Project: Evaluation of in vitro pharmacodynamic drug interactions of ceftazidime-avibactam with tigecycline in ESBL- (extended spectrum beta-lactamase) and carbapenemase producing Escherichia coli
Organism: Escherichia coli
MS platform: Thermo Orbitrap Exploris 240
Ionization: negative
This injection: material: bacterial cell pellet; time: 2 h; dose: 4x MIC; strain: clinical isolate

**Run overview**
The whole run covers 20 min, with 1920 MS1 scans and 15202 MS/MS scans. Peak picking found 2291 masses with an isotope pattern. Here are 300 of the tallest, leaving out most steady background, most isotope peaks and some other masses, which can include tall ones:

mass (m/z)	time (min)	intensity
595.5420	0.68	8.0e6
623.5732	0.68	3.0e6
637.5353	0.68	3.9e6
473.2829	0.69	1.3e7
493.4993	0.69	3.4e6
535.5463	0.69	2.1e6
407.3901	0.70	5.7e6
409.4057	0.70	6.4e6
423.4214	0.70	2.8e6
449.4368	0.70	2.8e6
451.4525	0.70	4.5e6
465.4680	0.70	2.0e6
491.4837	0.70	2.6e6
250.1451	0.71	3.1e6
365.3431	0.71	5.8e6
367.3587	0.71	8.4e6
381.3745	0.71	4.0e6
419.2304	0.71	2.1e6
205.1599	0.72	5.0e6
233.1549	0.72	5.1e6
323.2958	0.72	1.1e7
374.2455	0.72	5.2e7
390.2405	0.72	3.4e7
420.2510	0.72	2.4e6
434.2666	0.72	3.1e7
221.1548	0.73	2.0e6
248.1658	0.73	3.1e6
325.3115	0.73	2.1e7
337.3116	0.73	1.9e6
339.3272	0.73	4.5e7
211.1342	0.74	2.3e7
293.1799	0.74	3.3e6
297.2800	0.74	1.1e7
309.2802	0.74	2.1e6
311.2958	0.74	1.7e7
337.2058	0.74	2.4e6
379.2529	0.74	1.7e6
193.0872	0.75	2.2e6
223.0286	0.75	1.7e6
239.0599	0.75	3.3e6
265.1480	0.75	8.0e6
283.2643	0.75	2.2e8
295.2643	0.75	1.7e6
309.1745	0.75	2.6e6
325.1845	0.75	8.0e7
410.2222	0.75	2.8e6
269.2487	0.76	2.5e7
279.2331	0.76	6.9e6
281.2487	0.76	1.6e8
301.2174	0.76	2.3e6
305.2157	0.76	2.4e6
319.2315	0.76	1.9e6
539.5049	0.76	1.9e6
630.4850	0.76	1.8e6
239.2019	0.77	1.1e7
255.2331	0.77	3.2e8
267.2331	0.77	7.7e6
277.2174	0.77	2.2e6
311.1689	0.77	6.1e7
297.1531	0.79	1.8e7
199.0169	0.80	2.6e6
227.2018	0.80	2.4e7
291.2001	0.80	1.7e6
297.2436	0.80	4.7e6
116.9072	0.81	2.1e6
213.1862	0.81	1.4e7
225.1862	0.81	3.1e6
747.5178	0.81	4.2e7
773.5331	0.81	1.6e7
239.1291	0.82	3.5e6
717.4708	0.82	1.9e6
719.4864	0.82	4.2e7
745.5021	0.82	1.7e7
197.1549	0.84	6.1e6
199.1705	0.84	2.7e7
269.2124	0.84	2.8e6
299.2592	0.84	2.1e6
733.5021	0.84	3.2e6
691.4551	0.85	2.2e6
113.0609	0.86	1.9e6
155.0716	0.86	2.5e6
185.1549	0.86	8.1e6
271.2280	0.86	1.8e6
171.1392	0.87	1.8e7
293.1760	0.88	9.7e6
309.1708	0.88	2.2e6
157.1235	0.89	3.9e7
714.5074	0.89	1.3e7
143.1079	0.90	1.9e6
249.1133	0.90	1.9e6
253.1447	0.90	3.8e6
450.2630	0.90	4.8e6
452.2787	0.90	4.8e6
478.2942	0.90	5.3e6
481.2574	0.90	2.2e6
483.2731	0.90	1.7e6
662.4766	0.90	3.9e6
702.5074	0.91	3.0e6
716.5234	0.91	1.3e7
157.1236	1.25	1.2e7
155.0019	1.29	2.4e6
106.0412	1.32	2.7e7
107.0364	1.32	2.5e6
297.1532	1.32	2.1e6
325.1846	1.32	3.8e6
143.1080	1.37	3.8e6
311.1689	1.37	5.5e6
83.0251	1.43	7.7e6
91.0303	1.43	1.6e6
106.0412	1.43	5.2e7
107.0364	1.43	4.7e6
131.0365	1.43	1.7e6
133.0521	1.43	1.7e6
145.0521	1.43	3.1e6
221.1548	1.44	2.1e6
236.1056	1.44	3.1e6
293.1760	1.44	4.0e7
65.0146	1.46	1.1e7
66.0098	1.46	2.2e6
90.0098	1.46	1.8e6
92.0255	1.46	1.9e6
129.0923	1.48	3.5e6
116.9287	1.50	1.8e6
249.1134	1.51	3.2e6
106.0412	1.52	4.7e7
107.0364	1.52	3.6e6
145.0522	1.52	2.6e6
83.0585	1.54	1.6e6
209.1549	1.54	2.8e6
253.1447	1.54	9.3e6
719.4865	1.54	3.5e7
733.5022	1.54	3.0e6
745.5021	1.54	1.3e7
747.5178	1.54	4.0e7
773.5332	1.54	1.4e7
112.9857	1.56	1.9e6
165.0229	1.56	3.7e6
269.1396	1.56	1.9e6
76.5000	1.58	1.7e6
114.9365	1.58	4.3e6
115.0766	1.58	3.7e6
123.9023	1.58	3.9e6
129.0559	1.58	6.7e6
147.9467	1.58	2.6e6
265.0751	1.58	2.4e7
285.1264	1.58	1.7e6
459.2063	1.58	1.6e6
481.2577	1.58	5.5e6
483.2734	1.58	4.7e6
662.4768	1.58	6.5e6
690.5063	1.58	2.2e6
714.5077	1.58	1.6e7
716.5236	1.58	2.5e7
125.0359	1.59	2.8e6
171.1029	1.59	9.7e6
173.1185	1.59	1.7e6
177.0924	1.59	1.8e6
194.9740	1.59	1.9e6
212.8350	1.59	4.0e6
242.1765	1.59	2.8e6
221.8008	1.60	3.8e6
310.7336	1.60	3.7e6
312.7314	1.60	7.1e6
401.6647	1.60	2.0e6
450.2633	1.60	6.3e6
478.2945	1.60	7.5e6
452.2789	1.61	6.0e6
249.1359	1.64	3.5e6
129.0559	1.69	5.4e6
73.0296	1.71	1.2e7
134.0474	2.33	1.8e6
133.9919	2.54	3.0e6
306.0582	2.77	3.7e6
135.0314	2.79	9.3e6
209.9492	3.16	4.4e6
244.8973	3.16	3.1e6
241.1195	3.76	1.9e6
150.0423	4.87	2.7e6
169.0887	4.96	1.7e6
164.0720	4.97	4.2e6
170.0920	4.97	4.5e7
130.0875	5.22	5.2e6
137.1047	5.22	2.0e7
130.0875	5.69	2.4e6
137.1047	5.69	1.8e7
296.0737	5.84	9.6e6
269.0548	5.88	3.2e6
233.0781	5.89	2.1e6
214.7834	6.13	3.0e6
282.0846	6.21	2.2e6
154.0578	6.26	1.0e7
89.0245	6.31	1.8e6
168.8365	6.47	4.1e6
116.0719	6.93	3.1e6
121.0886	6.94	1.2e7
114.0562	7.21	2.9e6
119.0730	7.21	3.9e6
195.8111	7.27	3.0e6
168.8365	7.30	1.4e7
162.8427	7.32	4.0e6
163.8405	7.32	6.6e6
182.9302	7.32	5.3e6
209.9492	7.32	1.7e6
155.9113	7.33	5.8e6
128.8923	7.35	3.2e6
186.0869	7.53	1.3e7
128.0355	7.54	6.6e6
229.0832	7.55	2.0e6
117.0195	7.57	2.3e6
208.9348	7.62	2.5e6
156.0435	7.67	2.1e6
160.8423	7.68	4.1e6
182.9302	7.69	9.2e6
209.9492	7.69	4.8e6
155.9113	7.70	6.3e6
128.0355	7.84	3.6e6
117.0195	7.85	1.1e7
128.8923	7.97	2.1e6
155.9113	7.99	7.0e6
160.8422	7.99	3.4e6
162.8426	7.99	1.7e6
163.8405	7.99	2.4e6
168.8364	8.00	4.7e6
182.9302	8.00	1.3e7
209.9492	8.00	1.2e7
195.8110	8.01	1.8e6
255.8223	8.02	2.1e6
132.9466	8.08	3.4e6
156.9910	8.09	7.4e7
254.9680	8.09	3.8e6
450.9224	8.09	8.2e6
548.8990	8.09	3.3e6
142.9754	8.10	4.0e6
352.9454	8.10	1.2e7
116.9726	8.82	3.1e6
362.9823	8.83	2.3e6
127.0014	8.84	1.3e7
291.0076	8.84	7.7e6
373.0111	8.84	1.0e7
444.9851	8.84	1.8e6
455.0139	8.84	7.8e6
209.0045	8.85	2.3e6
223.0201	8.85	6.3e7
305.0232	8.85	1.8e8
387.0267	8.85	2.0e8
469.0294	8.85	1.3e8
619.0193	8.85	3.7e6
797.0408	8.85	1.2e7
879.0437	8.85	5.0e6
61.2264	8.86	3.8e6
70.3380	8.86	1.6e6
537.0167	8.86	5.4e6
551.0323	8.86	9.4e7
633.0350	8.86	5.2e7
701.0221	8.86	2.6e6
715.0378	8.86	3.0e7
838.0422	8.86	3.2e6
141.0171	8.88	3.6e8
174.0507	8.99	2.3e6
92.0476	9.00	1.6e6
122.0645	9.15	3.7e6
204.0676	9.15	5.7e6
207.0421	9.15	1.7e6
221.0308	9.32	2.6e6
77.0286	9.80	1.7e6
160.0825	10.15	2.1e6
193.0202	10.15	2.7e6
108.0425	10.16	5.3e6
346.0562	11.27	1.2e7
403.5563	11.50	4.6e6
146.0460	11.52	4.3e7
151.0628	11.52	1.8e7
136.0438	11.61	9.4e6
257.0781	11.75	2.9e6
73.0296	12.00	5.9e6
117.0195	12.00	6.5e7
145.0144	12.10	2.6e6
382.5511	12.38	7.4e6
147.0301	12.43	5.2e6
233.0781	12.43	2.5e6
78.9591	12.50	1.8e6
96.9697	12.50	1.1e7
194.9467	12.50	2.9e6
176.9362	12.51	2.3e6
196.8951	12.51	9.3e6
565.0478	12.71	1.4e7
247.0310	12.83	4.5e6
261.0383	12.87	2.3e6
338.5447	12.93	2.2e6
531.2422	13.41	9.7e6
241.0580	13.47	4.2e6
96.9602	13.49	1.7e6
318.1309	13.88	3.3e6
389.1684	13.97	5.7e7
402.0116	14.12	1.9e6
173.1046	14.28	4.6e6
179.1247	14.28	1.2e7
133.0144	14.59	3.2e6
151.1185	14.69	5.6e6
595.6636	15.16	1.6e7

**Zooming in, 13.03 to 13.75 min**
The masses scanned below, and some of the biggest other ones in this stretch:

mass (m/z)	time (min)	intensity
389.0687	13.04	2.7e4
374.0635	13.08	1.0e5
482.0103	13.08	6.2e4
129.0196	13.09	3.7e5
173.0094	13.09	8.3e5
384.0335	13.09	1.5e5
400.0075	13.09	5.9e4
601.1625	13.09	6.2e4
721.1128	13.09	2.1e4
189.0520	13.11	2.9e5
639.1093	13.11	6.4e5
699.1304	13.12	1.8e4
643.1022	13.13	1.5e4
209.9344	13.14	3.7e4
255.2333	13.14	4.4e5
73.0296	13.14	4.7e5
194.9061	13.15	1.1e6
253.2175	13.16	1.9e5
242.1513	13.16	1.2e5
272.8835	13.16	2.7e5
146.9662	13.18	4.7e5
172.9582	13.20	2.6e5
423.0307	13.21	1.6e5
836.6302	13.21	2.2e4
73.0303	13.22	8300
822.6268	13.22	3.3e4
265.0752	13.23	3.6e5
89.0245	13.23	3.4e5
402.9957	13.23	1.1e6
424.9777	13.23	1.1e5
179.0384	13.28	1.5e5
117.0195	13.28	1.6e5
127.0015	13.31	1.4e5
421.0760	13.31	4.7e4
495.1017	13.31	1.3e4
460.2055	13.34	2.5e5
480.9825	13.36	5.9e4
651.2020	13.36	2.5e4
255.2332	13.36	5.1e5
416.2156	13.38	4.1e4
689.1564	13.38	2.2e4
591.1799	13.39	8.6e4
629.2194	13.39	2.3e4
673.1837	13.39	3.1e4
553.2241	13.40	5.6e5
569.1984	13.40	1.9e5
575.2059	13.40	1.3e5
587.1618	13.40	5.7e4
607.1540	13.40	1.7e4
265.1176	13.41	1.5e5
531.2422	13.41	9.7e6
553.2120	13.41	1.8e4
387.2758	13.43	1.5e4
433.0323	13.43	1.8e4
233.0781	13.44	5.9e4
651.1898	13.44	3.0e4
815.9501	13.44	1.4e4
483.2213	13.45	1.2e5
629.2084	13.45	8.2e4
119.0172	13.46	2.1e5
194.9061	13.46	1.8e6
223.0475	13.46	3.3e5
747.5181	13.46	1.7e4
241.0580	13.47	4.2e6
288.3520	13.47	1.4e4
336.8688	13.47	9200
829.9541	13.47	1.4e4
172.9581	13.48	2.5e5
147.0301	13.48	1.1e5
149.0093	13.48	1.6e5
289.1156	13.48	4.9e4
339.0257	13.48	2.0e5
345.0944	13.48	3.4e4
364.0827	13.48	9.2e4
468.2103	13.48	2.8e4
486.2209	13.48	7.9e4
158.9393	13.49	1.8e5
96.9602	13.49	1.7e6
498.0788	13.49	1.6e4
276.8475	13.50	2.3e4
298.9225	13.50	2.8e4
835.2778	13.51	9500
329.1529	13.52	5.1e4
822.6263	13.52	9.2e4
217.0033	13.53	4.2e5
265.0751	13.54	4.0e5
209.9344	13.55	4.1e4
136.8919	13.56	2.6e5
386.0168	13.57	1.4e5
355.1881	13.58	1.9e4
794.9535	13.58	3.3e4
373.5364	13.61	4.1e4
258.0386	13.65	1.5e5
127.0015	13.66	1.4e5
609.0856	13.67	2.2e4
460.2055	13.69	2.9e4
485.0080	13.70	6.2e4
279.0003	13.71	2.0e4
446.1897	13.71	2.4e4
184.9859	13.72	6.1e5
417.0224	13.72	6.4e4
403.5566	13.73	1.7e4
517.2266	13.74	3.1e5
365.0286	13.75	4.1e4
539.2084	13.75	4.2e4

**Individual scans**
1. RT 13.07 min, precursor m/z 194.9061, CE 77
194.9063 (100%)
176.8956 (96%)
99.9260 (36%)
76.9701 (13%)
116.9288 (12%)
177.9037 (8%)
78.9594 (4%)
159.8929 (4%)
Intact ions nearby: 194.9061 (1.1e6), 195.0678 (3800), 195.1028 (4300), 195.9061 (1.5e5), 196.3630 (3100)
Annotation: Reads as inorganic or metal-containing ion. (p = 0.80)

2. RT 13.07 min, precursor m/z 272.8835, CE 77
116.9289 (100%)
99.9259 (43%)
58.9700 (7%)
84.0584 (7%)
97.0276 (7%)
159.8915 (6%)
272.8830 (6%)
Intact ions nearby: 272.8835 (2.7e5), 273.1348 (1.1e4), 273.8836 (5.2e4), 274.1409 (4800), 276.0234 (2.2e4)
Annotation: Reads as inorganic or metal-containing ion. (p = 0.65)

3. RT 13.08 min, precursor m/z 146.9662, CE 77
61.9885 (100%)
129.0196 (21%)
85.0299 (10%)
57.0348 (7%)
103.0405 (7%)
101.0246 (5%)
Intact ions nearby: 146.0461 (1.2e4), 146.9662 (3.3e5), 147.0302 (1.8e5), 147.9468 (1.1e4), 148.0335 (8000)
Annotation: Not annotated.

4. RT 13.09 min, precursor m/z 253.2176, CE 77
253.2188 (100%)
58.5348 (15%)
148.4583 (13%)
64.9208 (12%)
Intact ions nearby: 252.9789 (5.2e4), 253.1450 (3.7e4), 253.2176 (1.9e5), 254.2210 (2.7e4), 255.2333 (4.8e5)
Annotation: The ion is C16H29O2-. A better scan would help confirm this.

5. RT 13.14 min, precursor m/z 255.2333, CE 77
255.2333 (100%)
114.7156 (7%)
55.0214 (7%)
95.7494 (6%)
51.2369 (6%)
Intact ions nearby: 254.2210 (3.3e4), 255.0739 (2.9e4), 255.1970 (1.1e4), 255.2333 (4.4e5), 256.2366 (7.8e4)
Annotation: The ion is C16H31O2-. A better scan would help confirm this.

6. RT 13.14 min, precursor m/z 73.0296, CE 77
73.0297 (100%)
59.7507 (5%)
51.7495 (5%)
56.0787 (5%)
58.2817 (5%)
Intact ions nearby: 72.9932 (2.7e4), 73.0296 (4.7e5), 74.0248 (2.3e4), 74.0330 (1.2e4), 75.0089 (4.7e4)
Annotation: The ion is C3H5O2-. A better scan would help confirm this.

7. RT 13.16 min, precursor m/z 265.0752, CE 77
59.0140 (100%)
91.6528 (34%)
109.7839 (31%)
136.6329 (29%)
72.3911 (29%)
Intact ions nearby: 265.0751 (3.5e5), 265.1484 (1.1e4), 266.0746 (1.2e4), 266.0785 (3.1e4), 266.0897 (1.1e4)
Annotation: Best ion formula, uncertain: C10H17O6S-. A better scan would help confirm this. Much of the strong signal is not assigned to this ion.

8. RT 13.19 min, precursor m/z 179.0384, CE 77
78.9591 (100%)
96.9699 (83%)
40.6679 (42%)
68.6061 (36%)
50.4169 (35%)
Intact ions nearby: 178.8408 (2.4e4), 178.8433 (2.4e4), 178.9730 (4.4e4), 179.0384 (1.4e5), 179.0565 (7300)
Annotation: Best ion formula, uncertain: C6H11O4S-. A better scan would help confirm this. Much of the strong signal is not assigned to this ion.

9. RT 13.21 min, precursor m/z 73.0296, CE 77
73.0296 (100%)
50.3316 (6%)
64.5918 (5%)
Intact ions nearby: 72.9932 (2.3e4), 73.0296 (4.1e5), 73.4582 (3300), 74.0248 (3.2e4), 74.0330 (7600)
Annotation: Best ion formula, uncertain: C3H5O2-. A better scan would help confirm this.

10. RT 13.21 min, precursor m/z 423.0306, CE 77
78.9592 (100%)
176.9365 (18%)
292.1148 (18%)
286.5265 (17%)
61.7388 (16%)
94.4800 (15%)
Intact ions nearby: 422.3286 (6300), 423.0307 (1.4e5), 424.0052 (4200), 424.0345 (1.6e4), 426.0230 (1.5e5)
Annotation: Thiamine pyrophosphate, Cc1ncc(C[n+]2csc(CCOP(=O)([O-])OP(=O)(O)O)c2C)c(N)n1; C12H18N4O7P2S, [M-H]-. No standard was run. (p = 0.95).
Ranked candidates for C12H18N4O7P2S [M-H]-:
- Thiamine pyrophosphate, Cc1ncc(C[n+]2csc(CCOP(=O)([O-])OP(=O)(O)O)c2C)c(N)n1 (95%)
- none of these (5%)
Fragment ions:
- 78.9592 = O3P- metaphosphate

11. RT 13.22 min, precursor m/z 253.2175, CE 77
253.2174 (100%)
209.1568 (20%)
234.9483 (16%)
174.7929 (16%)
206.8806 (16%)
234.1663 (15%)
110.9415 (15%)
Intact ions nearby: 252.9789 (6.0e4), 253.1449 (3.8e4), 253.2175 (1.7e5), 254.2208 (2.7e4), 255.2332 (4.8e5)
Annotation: Best ion formula, uncertain: C16H29O2-.

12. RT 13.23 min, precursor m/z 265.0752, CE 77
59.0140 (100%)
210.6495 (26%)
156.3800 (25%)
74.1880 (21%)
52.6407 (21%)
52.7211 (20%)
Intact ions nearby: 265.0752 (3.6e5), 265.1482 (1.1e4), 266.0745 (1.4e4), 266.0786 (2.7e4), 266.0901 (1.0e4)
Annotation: Best ion formula, uncertain: C10H17O6S-. A better scan would help confirm this. Much of the strong signal is not assigned to this ion.

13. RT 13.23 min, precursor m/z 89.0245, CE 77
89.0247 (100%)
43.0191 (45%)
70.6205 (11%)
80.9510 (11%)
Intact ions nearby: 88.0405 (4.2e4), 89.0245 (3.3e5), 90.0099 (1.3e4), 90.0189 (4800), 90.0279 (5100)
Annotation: The ion is C3H5O3-. A better scan would help confirm this. (p = 0.98).
Fragment ions:
- 43.0191 = C2H3O- (loss of CH2O2)
- 89.0247 = C3H5O3- precursor

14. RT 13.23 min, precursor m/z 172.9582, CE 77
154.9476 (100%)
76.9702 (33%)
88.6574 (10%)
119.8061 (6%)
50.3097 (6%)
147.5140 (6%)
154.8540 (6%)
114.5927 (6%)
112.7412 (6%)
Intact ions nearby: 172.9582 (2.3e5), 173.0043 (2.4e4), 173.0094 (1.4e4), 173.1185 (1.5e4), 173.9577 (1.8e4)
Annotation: Best ion formula, uncertain: C2H5O5S2-. A better scan would help confirm this. (p = 0.88).
Fragment ions:
- 76.9702 = CHO2S- (loss of CH4O3S)
- 154.9476 = C2H3O4S2- (loss of H2O)

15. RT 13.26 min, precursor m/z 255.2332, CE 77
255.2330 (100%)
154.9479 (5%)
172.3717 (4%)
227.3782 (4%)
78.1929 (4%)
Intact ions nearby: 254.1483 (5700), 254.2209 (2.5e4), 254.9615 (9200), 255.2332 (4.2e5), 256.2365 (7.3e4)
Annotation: The ion is C16H31O2-. A better scan would help confirm this.

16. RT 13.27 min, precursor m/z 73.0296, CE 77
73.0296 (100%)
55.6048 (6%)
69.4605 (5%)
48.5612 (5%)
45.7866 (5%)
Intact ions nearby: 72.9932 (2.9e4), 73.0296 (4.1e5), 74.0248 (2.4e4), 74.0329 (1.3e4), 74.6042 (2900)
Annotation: The ion is C3H5O2-. A better scan would help confirm this.

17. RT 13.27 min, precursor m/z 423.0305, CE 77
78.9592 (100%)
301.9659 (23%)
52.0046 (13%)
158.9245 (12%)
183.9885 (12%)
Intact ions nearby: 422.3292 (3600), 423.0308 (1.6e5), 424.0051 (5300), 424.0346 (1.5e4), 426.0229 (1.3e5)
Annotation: [M-H]- of C12H18N4O7P2S; best candidate, uncertain: Thiamine pyrophosphate, Cc1ncc(C[n+]2csc(CCOP(=O)([O-])OP(=O)(O)O)c2C)c(N)n1. (p = 0.51).
Ranked candidates for C12H18N4O7P2S [M-H]-:
- Thiamine pyrophosphate, Cc1ncc(C[n+]2csc(CCOP(=O)([O-])OP(=O)(O)O)c2C)c(N)n1 (51%)
- CC1=C(CCOP(=O)(O)OP(=O)(O)O)SC2Nc3nc(C)ncc3CN12 (4%)
- none of these (45%)
Fragment ions:
- 78.9592 = O3P-
- 301.9659 = C6H10NO7P2S- (loss of C6H7N3)

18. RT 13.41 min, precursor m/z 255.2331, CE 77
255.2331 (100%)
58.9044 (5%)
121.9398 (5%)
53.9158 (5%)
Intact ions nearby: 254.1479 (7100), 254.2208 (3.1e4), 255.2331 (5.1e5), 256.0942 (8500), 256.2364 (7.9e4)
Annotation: The ion is C16H31O2-.

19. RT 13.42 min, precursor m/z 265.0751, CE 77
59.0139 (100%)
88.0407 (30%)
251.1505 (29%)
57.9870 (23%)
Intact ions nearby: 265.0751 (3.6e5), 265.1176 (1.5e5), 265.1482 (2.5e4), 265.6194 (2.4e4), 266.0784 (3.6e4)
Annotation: The ion is C10H17O6S-. A better scan would help confirm this. (p = 0.91).
Fragment ions:
- 59.0139 = C2H3O2-

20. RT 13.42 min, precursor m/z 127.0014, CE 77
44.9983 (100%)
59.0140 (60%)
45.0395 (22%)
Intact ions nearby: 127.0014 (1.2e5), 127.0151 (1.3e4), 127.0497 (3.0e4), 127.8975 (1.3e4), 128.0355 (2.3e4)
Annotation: Probably not a sample metabolite as such: salt cluster ion, C3H4O4Na-. A better scan would help confirm this. (p = 0.95)

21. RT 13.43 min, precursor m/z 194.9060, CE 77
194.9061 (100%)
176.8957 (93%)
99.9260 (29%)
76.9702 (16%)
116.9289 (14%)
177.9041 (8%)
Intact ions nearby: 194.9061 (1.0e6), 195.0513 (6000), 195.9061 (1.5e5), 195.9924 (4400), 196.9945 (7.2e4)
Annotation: Reads as inorganic or metal-containing ion. (p = 0.80)

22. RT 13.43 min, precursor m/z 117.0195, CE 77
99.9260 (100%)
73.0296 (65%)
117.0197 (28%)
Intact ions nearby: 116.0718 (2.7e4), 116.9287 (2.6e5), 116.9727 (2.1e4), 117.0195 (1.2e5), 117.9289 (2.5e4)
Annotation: The ion is C4H5O4-. The spectrum may be mixed.

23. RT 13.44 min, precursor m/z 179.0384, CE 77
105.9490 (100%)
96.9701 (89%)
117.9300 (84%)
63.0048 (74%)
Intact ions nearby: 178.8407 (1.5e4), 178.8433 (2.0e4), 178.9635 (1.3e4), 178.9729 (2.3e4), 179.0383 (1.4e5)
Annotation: Reads as inorganic or metal-containing ion. (p = 0.65)

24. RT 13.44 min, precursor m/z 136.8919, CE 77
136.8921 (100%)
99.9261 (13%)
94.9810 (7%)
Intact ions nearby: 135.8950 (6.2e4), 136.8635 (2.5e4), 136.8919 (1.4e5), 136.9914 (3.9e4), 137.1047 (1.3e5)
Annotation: Reads as inorganic or metal-containing ion. A better scan would help confirm this. (p = 0.78) The spectrum may be mixed.

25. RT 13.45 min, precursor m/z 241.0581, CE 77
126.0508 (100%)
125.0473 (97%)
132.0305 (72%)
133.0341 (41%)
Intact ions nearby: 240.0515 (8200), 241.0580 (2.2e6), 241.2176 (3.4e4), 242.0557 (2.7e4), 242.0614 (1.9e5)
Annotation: Best ion formula, uncertain: C8H9N4O5-. A better scan would help confirm this. (p = 0.70).
Fragment ions:
- 125.0473 = C4H5N4O- (loss of C4H4O4)
- 132.0305 = C4H6NO4- (loss of C4H3N3O)

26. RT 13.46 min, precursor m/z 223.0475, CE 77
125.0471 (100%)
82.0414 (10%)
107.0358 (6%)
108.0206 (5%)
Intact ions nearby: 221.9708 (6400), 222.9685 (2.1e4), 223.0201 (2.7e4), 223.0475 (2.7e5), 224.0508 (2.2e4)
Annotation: Ion C8H7N4O4-, likely [M-H]- of C8H8N4O4; structure open. (p = 0.99).
Fragment ions:
- 82.0414 = C3H4N3- (loss of C5H3NO4)
- 108.0206 = C4H2N3O- (loss of C4H5NO3)
- 125.0471 = C4H5N4O- (loss of C4H2O3)

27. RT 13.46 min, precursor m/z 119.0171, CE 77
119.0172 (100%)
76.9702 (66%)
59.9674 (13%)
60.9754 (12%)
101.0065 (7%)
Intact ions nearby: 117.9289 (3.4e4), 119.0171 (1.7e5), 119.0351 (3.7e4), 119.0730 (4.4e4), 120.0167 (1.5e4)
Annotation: Best ion formula, uncertain: C4H7O2S-. (p = 0.51). Class: Sulfonyls.
Fragment ions:
- 60.9754 = CHOS- (loss of C3H6O)
- 76.9702 = CHO2S- (loss of C3H6)
- 101.0065 = C4H5OS- (loss of H2O)
- 119.0172 = C4H7O2S- precursor

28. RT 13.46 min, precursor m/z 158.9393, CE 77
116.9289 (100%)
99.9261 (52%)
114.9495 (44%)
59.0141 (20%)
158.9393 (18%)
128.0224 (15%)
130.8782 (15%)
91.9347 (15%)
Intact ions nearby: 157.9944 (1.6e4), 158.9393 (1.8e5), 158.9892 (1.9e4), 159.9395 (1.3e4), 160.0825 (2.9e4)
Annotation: Reads as inorganic or metal-containing ion. (p = 0.80)

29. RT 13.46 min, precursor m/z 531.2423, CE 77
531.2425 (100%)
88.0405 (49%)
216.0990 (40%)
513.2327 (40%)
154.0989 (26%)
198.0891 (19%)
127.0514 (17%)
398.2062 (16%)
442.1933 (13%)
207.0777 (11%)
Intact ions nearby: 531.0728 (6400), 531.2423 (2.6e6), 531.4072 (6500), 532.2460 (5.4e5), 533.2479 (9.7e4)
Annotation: [M-H]- of C21H36N6O10; a weak lead is CC(N)C(=O)NC(CCC(=O)NC(CCCC(N)C(=O)O)C(=O)NC(C)C(=O)NC(C)C(=O)O)C(=O)O or something close to it. (p = 0.51). Class: Carboxylic acids and derivatives.
Ranked candidates for C21H36N6O10 [M-H]-:
- CC(N)C(=O)NC(CCC(=O)NC(CCCC(N)C(=O)O)C(=O)NC(C)C(=O)NC(C)C(=O)O)C(=O)O (26%)
- none of these (74%)
Fragment ions:
- 88.0405 = C3H6NO2-
- 127.0514 = C5H7N2O2-
- 154.0989 = C7H12N3O-
- 198.0891 = C8H12N3O3-
- 207.0777 = C10H11N2O3-
- 216.0990 = C8H14N3O4-
- 513.2327 = C21H33N6O9- (loss of H2O)
- 531.2425 = C21H35N6O10- precursor

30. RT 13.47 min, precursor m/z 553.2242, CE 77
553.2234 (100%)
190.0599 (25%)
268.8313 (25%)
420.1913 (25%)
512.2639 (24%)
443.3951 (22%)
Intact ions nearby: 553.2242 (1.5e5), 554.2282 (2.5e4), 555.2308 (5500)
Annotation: Elutes with scan 29, and the two masses fit one molecule, C21H36N6O10, as [M-H]- there and [M+Na-2H]- here. So this ion is probably C21H34N6NaO10-.

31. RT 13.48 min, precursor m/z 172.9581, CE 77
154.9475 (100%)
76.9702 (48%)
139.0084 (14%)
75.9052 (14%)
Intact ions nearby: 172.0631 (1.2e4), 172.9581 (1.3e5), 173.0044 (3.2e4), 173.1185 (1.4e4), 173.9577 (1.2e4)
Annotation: Reads as inorganic or metal-containing ion. (p = 0.65)

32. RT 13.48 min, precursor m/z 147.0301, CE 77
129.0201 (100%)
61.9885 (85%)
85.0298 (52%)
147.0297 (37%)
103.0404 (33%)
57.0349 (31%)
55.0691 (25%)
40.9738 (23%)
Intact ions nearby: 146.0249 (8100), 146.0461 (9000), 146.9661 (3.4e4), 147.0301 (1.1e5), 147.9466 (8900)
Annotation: The ion is C5H7O5-. (p = 1.00).
Fragment ions:
- 57.0349 = C3H5O- (loss of C2H2O4)
- 85.0298 = C4H5O2- (loss of CH2O3)
- 103.0404 = C4H7O3- (loss of CO2)
- 129.0201 = C5H5O4- (loss of H2O)
- 147.0297 = C5H7O5- precursor

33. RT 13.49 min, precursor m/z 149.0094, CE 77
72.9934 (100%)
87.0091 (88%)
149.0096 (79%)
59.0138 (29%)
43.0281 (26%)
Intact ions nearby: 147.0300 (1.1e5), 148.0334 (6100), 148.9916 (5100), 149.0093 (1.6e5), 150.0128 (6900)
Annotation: The ion is C4H5O6-. (p = 1.00). Class: Organooxygen compounds.
Fragment ions:
- 59.0138 = C2H3O2- (loss of C2H2O4)
- 72.9934 = C2HO3- (loss of C2H4O3)
- 87.0091 = C3H3O3- (loss of CH2O3)
- 149.0096 = C4H5O6- precursor

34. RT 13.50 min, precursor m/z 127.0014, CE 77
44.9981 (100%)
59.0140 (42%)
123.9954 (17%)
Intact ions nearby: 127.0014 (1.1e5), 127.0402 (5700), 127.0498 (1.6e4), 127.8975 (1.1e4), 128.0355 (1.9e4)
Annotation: Probably not a sample metabolite as such: salt cluster ion, C3H4O4Na-. A better scan would help confirm this. (p = 0.95)

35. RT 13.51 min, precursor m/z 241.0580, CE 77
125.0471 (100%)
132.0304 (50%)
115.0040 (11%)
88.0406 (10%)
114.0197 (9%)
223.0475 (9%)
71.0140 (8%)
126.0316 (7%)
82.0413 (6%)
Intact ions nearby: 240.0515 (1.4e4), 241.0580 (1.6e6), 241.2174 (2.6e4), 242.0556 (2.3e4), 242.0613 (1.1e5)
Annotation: Ion C8H9N4O5-, likely [M-H]- of C8H10N4O5; structure open. (p = 0.99). Class: Carboxylic acids and derivatives.
Ranked candidates for C8H10N4O5 [M-H]-:
- 2-[[2-(1,2,4-triazol-1-yl)acetyl]amino]butanedioic acid, O=C(O)CC(NC(=O)Cn1cncn1)C(=O)O (38%)
- 2-[[2-(triazol-1-yl)acetyl]amino]butanedioic acid, O=C(O)CC(NC(=O)Cn1ccnn1)C(=O)O (4%)
- none of these (58%)
Fragment ions:
- 71.0140 = C3H3O2- (loss of C5H6N4O3)
- 82.0413 = C3H4N3- (loss of C5H5NO5)
- 88.0406 = C3H6NO2- (loss of C5H3N3O3)
- 114.0197 = C4H4NO3- (loss of C4H5N3O2)
- 115.0040 = C4H3O4- (loss of C4H6N4O)
- 125.0471 = C4H5N4O- (loss of C4H4O4)
- 126.0316 = C4H4N3O2- (loss of C4H5NO3)
- 132.0304 = C4H6NO4- (loss of C4H3N3O)
- 223.0475 = C8H7N4O4- (loss of H2O)

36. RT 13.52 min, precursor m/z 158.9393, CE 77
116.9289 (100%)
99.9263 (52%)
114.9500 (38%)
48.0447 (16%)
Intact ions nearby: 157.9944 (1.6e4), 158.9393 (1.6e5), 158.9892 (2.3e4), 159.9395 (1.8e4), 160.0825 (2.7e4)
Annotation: Reads as metal adduct ion. (p = 0.82)

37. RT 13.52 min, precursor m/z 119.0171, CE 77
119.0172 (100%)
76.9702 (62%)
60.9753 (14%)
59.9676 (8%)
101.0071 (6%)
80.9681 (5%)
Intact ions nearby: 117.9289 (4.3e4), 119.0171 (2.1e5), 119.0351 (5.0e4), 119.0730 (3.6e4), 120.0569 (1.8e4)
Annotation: Best ion formula, uncertain: C4H7O2S-. (p = 0.51). Class: Sulfonyls.
Fragment ions:
- 60.9753 = CHOS- (loss of C3H6O)
- 76.9702 = CHO2S- (loss of C3H6)
- 101.0071 = C4H5OS- (loss of H2O)
- 119.0172 = C4H7O2S- precursor

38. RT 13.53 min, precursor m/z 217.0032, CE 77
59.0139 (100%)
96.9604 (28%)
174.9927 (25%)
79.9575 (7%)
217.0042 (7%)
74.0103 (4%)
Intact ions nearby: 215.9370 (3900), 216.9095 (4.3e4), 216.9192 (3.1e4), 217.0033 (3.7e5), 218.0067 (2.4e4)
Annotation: Ranked ion formulas (unconfirmed): C5H5N4O4S- 0.10. Neutral losses: C2H2O to 174.9927.

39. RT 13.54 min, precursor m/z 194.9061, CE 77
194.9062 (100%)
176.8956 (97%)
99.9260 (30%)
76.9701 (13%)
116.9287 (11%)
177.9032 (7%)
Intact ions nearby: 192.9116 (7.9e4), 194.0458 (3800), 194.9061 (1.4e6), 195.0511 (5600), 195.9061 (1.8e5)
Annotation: Reads as inorganic or metal-containing ion. (p = 0.80)

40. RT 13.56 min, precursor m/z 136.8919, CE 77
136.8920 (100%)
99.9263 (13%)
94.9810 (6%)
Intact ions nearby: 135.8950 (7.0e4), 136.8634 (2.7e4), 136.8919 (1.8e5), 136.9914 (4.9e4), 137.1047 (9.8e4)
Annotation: Reads as inorganic or metal-containing ion. A better scan would help confirm this. (p = 0.78) The spectrum may be mixed.

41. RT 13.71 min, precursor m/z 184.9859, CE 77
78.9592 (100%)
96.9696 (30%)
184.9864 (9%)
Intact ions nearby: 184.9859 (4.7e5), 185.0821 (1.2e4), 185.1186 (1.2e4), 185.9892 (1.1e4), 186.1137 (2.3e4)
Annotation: Ion C3H6O7P-, likely [M-H]- of C3H7O7P; structure open. (p = 0.98).
Ranked candidates for C3H7O7P [M-H]-:
- 3-phosphoglyceric acid, O=C(O)C(O)COP(=O)(O)O (26%)
- 2-phosphoglyceric acid, O=C(O)C(CO)OP(=O)(O)O (26%)
- phosphono 2,3-dihydroxypropanoate, O=C(OP(=O)(O)O)C(O)CO (7%)
- none of these (41%)
Fragment ions:
- 78.9592 = O3P- (loss of C3H6O4)
- 96.9696 = H2O4P- (loss of C3H4O3)
- 184.9864 = C3H6O7P- precursor

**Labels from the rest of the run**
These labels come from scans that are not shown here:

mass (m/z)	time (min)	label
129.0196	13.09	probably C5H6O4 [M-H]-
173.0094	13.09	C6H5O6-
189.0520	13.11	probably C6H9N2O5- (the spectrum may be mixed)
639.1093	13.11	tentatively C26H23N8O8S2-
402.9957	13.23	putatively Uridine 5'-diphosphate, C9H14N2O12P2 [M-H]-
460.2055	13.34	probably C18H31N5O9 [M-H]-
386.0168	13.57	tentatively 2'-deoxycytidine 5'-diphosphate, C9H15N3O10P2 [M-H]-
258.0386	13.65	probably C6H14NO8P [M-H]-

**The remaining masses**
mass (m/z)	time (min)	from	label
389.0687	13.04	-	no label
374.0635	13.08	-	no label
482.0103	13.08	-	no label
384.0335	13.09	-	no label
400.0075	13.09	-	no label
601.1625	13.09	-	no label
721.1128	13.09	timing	probably [M-H+CH3COONa]- of the molecule that gives 639.1093 (tentatively C26H24N8O8S2)
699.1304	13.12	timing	probably [M+CH3COO]- of the molecule that gives 639.1093 (tentatively C26H24N8O8S2)
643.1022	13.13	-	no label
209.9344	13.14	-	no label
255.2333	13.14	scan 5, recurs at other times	probably C16H31O2- (perhaps background, or a peak's tail)
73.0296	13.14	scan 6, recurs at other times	probably C3H5O2- (perhaps background, or a peak's tail)
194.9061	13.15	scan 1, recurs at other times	probably an inorganic or metal-containing ion (perhaps background, or a peak's tail)
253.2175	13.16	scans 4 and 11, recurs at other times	probably C16H29O2- (perhaps background, or a peak's tail)
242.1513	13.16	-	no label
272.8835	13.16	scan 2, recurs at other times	probably an inorganic or metal-containing ion (perhaps background, or a peak's tail)
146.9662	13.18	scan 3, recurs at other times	no label (perhaps background, or a peak's tail)
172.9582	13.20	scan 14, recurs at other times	tentatively C2H5O5S2- (perhaps background, or a peak's tail)
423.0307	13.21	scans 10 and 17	Thiamine pyrophosphate, C12H18N4O7P2S [M-H]-
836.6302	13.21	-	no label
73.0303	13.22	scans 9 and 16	tentatively C3H5O2-
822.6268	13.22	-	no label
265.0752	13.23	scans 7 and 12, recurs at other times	tentatively C10H17O6S- (the spectrum may be mixed) (perhaps background, or a peak's tail)
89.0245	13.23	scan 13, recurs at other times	probably C3H5O3- (perhaps background, or a peak's tail)
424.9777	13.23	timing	probably [M+Na-2H]- of the molecule that gives 402.9957 (putatively Uridine 5'-diphosphate)
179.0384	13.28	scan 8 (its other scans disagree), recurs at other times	tentatively C6H11O4S- (the spectrum may be mixed) (perhaps background, or a peak's tail)
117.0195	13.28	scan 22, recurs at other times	probably C4H5O4- (the spectrum may be mixed) (perhaps background, or a peak's tail)
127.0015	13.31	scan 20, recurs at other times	probably a salt cluster ion (perhaps background, or a peak's tail)
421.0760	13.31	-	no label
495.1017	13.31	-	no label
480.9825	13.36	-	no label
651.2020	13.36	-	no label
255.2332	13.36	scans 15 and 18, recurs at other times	probably C16H31O2- (perhaps background, or a peak's tail)
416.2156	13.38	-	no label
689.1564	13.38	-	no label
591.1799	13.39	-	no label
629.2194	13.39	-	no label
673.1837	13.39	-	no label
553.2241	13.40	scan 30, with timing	probably [M+Na-2H]- of the molecule that gives 531.2422 (C21H36N6O10)
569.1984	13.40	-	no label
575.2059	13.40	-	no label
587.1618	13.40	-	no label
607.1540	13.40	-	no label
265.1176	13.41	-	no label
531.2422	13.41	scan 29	tentatively CC(N)C(=O)NC(CCC(=O)NC(CCCC(N)C(=O)O)C(=O)NC(C)C(=O)NC(C)C(=O)O)C(=O)O or an isomer, C21H36N6O10 [M-H]-
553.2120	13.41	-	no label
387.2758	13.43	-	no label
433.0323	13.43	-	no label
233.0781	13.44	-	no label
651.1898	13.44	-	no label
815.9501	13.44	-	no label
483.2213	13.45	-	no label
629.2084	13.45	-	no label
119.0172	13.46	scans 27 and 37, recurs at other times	tentatively C4H7O2S- (perhaps background, or a peak's tail)
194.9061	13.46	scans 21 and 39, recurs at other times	probably an inorganic or metal-containing ion (perhaps background, or a peak's tail)
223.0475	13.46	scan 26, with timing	probably [M-H-H2O]- of the molecule that gives 241.0580 (C8H10N4O5)
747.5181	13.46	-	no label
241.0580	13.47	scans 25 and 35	probably C8H10N4O5 [M-H]-
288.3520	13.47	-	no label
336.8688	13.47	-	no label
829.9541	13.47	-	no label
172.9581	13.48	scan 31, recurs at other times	probably an inorganic or metal-containing ion (perhaps background, or a peak's tail)
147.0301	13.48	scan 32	C5H7O5-
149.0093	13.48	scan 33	C4H5O6-
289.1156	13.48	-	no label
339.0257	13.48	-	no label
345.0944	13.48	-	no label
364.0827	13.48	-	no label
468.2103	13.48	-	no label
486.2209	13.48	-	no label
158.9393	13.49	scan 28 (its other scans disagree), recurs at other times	probably an inorganic or metal-containing ion (perhaps background, or a peak's tail)
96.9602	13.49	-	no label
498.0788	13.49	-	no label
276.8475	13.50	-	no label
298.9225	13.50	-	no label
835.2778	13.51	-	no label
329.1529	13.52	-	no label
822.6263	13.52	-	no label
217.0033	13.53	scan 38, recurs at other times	no label (perhaps background, or a peak's tail)
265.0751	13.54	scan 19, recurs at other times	probably C10H17O6S- (perhaps background, or a peak's tail)
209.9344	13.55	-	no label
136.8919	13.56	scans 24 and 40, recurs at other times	probably an inorganic or metal-containing ion (perhaps background, or a peak's tail)
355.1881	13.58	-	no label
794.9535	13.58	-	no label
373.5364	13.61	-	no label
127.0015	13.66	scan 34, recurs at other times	probably a salt cluster ion (perhaps background, or a peak's tail)
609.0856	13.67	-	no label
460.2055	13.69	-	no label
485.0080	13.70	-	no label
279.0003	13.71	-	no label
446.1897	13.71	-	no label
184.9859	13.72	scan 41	probably C3H7O7P [M-H]-
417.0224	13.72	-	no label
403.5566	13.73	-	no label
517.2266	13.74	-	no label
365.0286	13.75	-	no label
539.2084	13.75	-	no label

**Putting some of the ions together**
- At 13.11 min, 3 masses probably come from one molecule, C26H24N8O8S2: 639.1093 [M-H]-, 699.1304 [M+CH3COO]- and 721.1128 [M-H+CH3COONa]-.
- At 13.23 min, 2 masses probably come from one molecule, putatively Uridine 5'-diphosphate (C9H14N2O12P2): 402.9957 [M-H]- and 424.9777 [M+Na-2H]-.
- At 13.41 min, 2 masses probably come from one molecule, tentatively CC(N)C(=O)NC(CCC(=O)NC(CCCC(N)C(=O)O)C(=O)NC(C)C(=O)NC(C)C(=O)O)C(=O)O or an isomer (C21H36N6O10): 531.2422 [M-H]- and 553.2241 [M+Na-2H]-.
- At 13.47 min, 2 masses probably come from one molecule, C8H10N4O5: 241.0580 [M-H]- and 223.0475 [M-H-H2O]-.